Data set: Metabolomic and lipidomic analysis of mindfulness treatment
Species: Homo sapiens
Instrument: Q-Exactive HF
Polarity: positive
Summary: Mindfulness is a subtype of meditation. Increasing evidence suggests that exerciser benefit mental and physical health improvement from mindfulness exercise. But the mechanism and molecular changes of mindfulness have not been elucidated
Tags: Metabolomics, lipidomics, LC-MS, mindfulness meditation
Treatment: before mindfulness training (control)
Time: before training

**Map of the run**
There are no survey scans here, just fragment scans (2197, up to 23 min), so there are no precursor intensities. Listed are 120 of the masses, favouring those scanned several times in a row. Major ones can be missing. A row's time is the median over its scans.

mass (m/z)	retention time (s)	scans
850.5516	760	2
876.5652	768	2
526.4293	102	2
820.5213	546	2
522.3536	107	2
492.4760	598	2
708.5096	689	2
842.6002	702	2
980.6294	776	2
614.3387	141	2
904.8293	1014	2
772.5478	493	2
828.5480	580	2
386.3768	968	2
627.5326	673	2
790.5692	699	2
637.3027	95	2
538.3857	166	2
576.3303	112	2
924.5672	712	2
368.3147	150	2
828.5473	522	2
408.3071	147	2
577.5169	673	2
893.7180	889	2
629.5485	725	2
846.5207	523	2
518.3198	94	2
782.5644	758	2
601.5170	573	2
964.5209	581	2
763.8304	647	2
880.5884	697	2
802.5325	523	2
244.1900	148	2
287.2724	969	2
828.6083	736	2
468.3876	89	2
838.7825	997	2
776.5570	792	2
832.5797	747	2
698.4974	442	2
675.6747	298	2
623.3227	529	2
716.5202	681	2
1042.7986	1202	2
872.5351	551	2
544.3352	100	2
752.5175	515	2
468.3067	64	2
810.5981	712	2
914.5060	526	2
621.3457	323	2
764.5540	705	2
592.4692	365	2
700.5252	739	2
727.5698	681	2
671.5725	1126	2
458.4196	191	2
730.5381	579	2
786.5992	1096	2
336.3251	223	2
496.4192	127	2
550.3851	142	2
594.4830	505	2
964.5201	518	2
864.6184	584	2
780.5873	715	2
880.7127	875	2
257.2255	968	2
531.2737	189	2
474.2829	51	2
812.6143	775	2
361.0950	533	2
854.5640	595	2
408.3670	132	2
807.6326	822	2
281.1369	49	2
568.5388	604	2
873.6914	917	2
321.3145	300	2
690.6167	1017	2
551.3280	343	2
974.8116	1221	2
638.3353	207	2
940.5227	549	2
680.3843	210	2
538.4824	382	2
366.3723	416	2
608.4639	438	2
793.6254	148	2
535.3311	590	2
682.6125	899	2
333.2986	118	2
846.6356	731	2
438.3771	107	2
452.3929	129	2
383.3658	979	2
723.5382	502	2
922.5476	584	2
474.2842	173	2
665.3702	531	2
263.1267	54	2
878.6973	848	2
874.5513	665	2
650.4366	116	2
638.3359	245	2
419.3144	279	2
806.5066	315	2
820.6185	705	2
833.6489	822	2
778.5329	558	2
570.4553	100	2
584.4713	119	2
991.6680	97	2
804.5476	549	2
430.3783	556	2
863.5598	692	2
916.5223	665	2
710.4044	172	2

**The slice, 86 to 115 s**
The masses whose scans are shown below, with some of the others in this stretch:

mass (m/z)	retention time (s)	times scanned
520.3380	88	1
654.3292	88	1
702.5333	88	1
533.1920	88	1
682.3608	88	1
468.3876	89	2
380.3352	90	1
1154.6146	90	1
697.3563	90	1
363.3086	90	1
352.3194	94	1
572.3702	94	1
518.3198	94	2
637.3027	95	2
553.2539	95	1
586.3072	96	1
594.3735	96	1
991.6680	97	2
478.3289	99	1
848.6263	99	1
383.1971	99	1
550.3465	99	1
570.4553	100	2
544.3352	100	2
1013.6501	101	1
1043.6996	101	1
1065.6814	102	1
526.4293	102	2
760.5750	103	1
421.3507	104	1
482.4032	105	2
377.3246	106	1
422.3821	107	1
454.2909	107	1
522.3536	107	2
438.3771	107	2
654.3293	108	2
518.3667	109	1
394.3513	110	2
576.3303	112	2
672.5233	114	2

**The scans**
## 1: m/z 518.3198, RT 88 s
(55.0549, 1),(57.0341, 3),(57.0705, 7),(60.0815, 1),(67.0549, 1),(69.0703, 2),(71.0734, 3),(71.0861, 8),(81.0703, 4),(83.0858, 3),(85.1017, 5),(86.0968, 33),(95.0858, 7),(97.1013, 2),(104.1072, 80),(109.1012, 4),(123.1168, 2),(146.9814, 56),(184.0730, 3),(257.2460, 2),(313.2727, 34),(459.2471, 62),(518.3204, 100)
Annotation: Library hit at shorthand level: LPC 16:0 | C24H50NO7P | [M+Na]+. Belongs to lysophosphatidylcholine.
Peak assignments: 57.0341 C3H5O+ | 57.0705 C4H9+ | 60.0815 C3H10N+ | 67.0549 C5H7+ | 69.0703 C5H9+ | 71.0861 C5H11+ | 81.0703 C6H9+ | 83.0858 C6H11+ | 85.1017 C6H13+ | 86.0968 C5H12N+ | 95.0858 C7H11+ | 97.1013 C7H13+ | 104.1072 C5H14NO+ | 109.1012 C8H13+ | 123.1168 C9H15+ | 146.9814 C2H5NaO4P+ | 313.2727 C19H37O3+ | 459.2471 C21H41NaO7P+ (C3H9N lost) | 518.3204 precursor

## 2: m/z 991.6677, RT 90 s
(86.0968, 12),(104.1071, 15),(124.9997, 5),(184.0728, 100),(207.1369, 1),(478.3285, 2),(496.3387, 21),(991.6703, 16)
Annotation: Comes out with scan 1, and together they fit one molecule, C24H50NO7P, as [M+Na]+ there and [2M+H]+ here. So this ion is probably C48H101N2O14P2+.
Peak assignments: 86.0968 C5H12N+ | 104.1071 C5H14NO+ | 124.9997 C2H6O4P+ | 184.0728 C5H15NO4P+ | 991.6703 precursor

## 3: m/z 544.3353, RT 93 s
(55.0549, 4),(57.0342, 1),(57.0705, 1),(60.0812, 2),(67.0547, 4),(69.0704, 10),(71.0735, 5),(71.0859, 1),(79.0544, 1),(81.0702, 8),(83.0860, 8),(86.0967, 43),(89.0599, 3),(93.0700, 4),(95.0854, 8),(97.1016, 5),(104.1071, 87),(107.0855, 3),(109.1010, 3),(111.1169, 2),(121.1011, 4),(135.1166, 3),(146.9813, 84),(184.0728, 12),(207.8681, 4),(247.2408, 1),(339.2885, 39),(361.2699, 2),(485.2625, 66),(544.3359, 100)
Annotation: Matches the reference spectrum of LPC 18:1: C26H52NO7P, ion [M+Na]+. Compound class: lysophosphatidylcholine.
Peak assignments: 81.0702 C6H9+ | 83.0860 C6H11+ | 86.0967 C5H12N+ | 95.0854 C7H11+ | 97.1016 C7H13+ | 104.1071 C5H14NO+ | 109.1010 C8H13+ | 135.1166 C10H15+ | 146.9813 C2H5NaO4P+ | 485.2625 C23H43NaO7P+ (C3H9N lost) | 544.3359 precursor

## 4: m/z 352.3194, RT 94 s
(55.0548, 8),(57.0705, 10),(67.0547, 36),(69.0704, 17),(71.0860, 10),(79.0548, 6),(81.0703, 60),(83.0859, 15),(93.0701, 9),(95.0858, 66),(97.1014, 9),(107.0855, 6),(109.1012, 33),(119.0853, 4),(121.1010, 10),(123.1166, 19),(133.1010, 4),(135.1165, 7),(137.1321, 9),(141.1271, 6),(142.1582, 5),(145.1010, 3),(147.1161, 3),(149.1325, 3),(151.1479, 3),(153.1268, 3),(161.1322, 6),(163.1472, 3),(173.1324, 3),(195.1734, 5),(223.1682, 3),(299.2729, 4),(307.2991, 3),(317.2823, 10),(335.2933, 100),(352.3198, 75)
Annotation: Ion formula C22H42NO2+; adduct and structure open. (p = 1.00).
Peak assignments: 55.0548 C4H7+ | 57.0705 C4H9+ | 67.0547 C5H7+ | 69.0704 C5H9+ | 71.0860 C5H11+ | 79.0548 C6H7+ | 81.0703 C6H9+ | 83.0859 C6H11+ | 93.0701 C7H9+ | 95.0858 C7H11+ | 97.1014 C7H13+ | 107.0855 C8H11+ | 109.1012 C8H13+ | 119.0853 C9H11+ | 121.1010 C9H13+ | 123.1166 C9H15+ | 133.1010 C10H13+ | 135.1165 C10H15+ | 137.1321 C10H17+ | 141.1271 C9H17O+ | 142.1582 C9H20N+ | 161.1322 C12H17+ | 352.3198 precursor

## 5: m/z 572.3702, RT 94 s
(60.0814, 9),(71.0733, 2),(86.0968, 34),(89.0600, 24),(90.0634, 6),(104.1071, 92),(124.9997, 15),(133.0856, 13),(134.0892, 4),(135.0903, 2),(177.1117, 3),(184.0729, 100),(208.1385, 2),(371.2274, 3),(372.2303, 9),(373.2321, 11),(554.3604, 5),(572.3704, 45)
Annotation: Lipid: LPC 22:4 (C30H54NO7P, [M+H]+).
Peak assignments: 60.0814 C3H10N+ | 86.0968 C5H12N+ | 104.1071 C5H14NO+ | 124.9997 C2H6O4P+ | 184.0729 C5H15NO4P+ | 372.2303 C19H35NO4P+ | 554.3604 C30H53NO6P+ (H2O lost) | 572.3704 precursor

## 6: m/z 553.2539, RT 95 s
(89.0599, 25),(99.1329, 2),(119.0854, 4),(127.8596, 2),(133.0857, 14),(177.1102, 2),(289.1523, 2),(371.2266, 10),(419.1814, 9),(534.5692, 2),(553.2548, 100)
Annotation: Low-mass fragments fit 133.0857 C6H13O3+, 119.0854 C9H11+, 89.0599 C4H9O2+. Possible markers: 133.0857 (polyethylene glycol unit), 89.0599 (polyethylene glycol unit).

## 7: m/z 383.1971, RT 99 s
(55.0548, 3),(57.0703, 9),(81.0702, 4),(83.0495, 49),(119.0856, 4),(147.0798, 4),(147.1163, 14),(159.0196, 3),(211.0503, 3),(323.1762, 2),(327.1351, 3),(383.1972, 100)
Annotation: Low-mass fragments fit 147.1163 C11H15+, 119.0856 C9H11+, 83.0495 C5H7O+, 81.0702 C6H9+, 57.0703 C4H9+, 55.0548 C4H7+.

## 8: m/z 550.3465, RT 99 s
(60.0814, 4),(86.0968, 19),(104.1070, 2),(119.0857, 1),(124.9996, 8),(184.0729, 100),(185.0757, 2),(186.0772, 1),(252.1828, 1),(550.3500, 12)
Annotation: Ion formula C27H53NO8P+; adduct and structure open. (p = 1.00). Likely class: Glycerophospholipids.
Peak assignments: 86.0968 C5H12N+ | 124.9996 C2H6O4P+ | 184.0729 C5H15NO4P+ | 550.3500 precursor

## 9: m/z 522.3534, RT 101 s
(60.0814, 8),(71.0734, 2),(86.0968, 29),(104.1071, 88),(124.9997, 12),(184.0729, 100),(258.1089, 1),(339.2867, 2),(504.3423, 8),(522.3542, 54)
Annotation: Level 3: LPC 18:1 | C26H52NO7P | [M+H]+.
Peak assignments: 60.0814 C3H10N+ | 86.0968 C5H12N+ | 104.1071 C5H14NO+ | 124.9997 C2H6O4P+ | 184.0729 C5H15NO4P+ | 522.3542 precursor

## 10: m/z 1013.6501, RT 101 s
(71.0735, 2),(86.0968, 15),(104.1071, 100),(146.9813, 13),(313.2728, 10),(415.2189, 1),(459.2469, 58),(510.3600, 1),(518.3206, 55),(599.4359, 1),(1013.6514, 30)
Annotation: Ion formula C48H100N2NaO14P2+; adduct and structure open. (p = 0.99). Likely class: Glycerophospholipids.
Peak assignments: 86.0968 C5H12N+ | 104.1071 C5H14NO+ | 146.9813 C2H5NaO4P+ | 313.2728 C19H37O3+ | 1013.6514 precursor

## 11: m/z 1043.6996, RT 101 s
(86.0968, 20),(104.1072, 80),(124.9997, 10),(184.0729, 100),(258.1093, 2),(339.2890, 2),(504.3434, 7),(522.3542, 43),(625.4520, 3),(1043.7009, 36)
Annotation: Appears at about the same time as scan 3, and the two masses fit one molecule, C26H52NO7P, as [M+Na]+ there and [2M+H]+ here. That would make the ion C52H105N2O14P2+.
Peak assignments: 86.0968 C5H12N+ | 104.1072 C5H14NO+ | 124.9997 C2H6O4P+ | 184.0729 C5H15NO4P+ | 504.3434 C26H51NO6P+ | 1043.7009 precursor

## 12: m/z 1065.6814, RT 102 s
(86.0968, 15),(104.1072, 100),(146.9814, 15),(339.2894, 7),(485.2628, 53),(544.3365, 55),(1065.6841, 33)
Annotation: Comes out with scan 3, and the two masses fit one molecule, C26H52NO7P, as [M+Na]+ there and [2M+Na]+ here. The ion is then C52H104N2NaO14P2+.
Peak assignments: 86.0968 C5H12N+ | 104.1072 C5H14NO+ | 146.9814 C2H5NaO4P+ | 1065.6841 precursor

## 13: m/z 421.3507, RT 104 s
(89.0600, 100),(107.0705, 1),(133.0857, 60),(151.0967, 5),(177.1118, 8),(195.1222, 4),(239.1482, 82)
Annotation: Likely formula C23H48O6 ([M+H]+, ion C23H49O6+). (p = 0.95). Likely class: Organooxygen compounds.
Peak assignments: 151.0967 C6H15O4+ | 239.1482 C10H23O6+ (C13H26 lost)
Chance of each structure for C23H48O6 [M+H]+: 0.46 2-[2-[2-[2-(2-tridecoxyethoxy)ethoxy]ethoxy]ethoxy]ethanol, CCCCCCCCCCCCCOCCOCCOCCOCCOCCO | 0.04 CC(C)CC(C)CC(C)CC(C)COCCOCCOCCOCCOCCO | 0.03 CC(C)CC(C)CCCC(C)CCOCCOCCOCCOCCOCCO | 0.47 not listed

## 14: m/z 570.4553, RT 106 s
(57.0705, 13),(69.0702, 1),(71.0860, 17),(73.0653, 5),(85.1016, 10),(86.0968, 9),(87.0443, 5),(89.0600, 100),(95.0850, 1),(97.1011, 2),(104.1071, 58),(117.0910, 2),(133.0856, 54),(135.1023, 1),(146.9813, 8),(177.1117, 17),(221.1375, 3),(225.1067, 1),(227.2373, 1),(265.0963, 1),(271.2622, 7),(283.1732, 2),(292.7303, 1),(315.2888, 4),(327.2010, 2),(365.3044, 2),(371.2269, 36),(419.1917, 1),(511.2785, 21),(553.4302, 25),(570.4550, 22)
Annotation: Best ion formula, uncertain: C29H64NO9+. (p = 0.61).
Peak assignments: 57.0705 C4H9+ | 71.0860 C5H11+ | 73.0653 C4H9O+ | 85.1016 C6H13+ | 87.0443 C4H7O2+ | 89.0600 C4H9O2+ | 133.0856 C6H13O3+ | 177.1117 C8H17O4+ | 371.2269 C16H35O9+ (C13H29N lost) | 553.4302 C29H61O9+ (NH3 lost) | 570.4550 precursor

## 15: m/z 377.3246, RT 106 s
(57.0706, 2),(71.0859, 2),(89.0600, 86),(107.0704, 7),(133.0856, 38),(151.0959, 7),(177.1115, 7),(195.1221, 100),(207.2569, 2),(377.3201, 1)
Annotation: Likely formula C21H44O5 ([M+H]+, ion C21H45O5+). (p = 0.98). Likely class: Organooxygen compounds.
Peak assignments: 107.0704 C4H11O3+ | 151.0959 C6H15O4+ | 195.1221 C8H19O5+ (C13H26 lost)
Chance of each structure for C21H44O5 [M+H]+: 0.46 2-[2-[2-(2-tridecoxyethoxy)ethoxy]ethoxy]ethanol, CCCCCCCCCCCCCOCCOCCOCCOCCO | 0.03 2-[2-[2-[2-(11-methyldodecoxy)ethoxy]ethoxy]ethoxy]ethanol, CC(C)CCCCCCCCCCOCCOCCOCCOCCO | 0.51 not listed

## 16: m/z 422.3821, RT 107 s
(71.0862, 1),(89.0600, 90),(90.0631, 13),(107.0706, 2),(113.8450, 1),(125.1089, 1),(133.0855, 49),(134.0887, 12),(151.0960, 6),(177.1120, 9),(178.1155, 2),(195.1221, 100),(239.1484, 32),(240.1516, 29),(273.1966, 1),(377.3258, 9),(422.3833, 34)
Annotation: Likely formula C23H48O5 ([M+NH4]+, ion C23H52NO5+). (p = 0.91).
Peak assignments: 151.0960 C6H15O4+ | 195.1221 C8H19O5+ | 377.3258 C21H45O5+ (C2H7N lost) | 422.3833 precursor
Chance of each structure for C23H48O5 [M+NH4]+: 0.48 2-[2-[2-(2-pentadecoxyethoxy)ethoxy]ethoxy]ethanol, CCCCCCCCCCCCCCCOCCOCCOCCOCCO | 0.52 not listed

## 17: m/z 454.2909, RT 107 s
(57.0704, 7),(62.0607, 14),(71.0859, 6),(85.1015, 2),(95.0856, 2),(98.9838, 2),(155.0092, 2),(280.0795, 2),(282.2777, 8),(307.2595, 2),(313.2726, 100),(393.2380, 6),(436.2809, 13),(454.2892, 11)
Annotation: [M+H]+ of LPE 16:0, C21H44NO7P (rule-based lipid annotation). Branching and the place of the chain on the backbone are not determined.
Peak assignments: 57.0704 C4H9+ | 62.0607 C2H8NO+ | 71.0859 C5H11+ | 313.2726 C19H37O3+ (C2H8NO4P lost) | 436.2809 C21H43NO6P+ (H2O lost) | 454.2892 precursor

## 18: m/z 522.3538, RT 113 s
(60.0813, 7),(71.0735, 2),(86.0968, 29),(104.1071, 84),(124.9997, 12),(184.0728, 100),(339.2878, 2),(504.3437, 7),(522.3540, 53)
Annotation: Fragments are those of a lysophosphatidylcholine. Mass fits LPC 18:1, C26H52NO7P, as [M+H]+.
Peak assignments: 60.0813 C3H10N+ | 86.0968 C5H12N+ | 104.1071 C5H14NO+ | 124.9997 C2H6O4P+ | 184.0728 C5H15NO4P+ | 504.3437 C26H51NO6P+ (H2O lost) | 522.3540 precursor

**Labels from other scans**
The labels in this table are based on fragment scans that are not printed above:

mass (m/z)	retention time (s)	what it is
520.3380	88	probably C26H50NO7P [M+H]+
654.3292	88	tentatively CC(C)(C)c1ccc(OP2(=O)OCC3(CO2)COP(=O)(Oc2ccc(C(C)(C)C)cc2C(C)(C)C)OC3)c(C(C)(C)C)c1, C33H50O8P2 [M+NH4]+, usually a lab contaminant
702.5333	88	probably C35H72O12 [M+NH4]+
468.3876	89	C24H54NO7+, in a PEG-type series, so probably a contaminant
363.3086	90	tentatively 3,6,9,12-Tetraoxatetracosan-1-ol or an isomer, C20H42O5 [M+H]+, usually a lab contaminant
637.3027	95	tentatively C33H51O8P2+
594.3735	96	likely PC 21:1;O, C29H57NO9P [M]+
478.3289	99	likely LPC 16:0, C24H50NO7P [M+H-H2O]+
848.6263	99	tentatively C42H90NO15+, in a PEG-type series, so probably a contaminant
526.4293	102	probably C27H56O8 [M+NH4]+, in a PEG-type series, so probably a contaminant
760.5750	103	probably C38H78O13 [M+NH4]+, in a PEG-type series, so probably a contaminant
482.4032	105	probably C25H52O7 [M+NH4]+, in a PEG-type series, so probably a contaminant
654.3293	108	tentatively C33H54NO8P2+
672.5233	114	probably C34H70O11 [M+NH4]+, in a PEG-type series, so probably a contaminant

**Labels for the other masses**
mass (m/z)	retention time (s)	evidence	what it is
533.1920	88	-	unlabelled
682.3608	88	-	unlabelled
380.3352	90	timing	probably [M+NH4]+ of the molecule that gives 363.3086 (tentatively 3,6,9,12-Tetraoxatetracosan-1-ol or an isomer), usually a lab contaminant
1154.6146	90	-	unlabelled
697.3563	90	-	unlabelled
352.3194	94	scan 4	C22H42NO2+
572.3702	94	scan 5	LPC 22:4, C30H54NO7P [M+H]+
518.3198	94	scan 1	putatively LPC 16:0, C24H50NO7P [M+Na]+
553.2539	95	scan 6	unlabelled
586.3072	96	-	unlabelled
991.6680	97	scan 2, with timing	probably [2M+H]+ of the molecule that gives 518.3198 (putatively LPC 16:0)
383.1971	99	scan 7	unlabelled
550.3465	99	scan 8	C27H53NO8P+
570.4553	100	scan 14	tentatively C29H64NO9+, in a PEG-type series, so probably a contaminant
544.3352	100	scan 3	putatively LPC 18:1, C26H52NO7P [M+Na]+
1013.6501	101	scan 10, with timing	probably [2M+Na]+ of the molecule that gives 478.3289 (likely LPC 16:0)
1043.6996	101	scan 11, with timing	probably [2M+H]+ of the molecule that gives 544.3352 (putatively LPC 18:1)
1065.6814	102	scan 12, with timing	probably [2M+Na]+ of the molecule that gives 544.3352 (putatively LPC 18:1)
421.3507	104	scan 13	probably C23H48O6 [M+H]+
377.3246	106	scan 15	probably C21H44O5 [M+H]+
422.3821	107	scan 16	probably C23H48O5 [M+NH4]+
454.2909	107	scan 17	LPE 16:0, C21H44NO7P [M+H]+
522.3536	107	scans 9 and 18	LPC 18:1, C26H52NO7P [M+H]+
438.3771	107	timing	probably [M+NH4]+ of the molecule that gives 421.3507 (C23H48O6)
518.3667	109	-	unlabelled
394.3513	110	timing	probably [M+NH4]+ of the molecule that gives 377.3246 (C21H44O5)
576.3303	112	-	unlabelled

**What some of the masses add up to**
- At 90 s, 2 masses probably come from one molecule, tentatively 3,6,9,12-Tetraoxatetracosan-1-ol or an isomer (C20H42O5), usually a lab contaminant: 363.3086 [M+H]+ and 380.3352 [M+NH4]+.
- At 94 s, 2 masses probably come from one molecule, putatively LPC 16:0 (C24H50NO7P): 518.3198 [M+Na]+ and 991.6680 [2M+H]+.
- At 99 s, 2 masses probably come from one molecule, likely LPC 16:0 (C24H50NO7P): 478.3289 [M+H-H2O]+ and 1013.6501 [2M+Na]+.
- At 100 s, 3 masses probably come from one molecule, putatively LPC 18:1 (C26H52NO7P): 544.3352 [M+Na]+, 1043.6996 [2M+H]+ and 1065.6814 [2M+Na]+.
- At 104 s, 2 masses probably come from one molecule, C23H48O6: 421.3507 [M+H]+ and 438.3771 [M+NH4]+.
- At 106 s, 2 masses probably come from one molecule, C21H44O5: 377.3246 [M+H]+ and 394.3513 [M+NH4]+.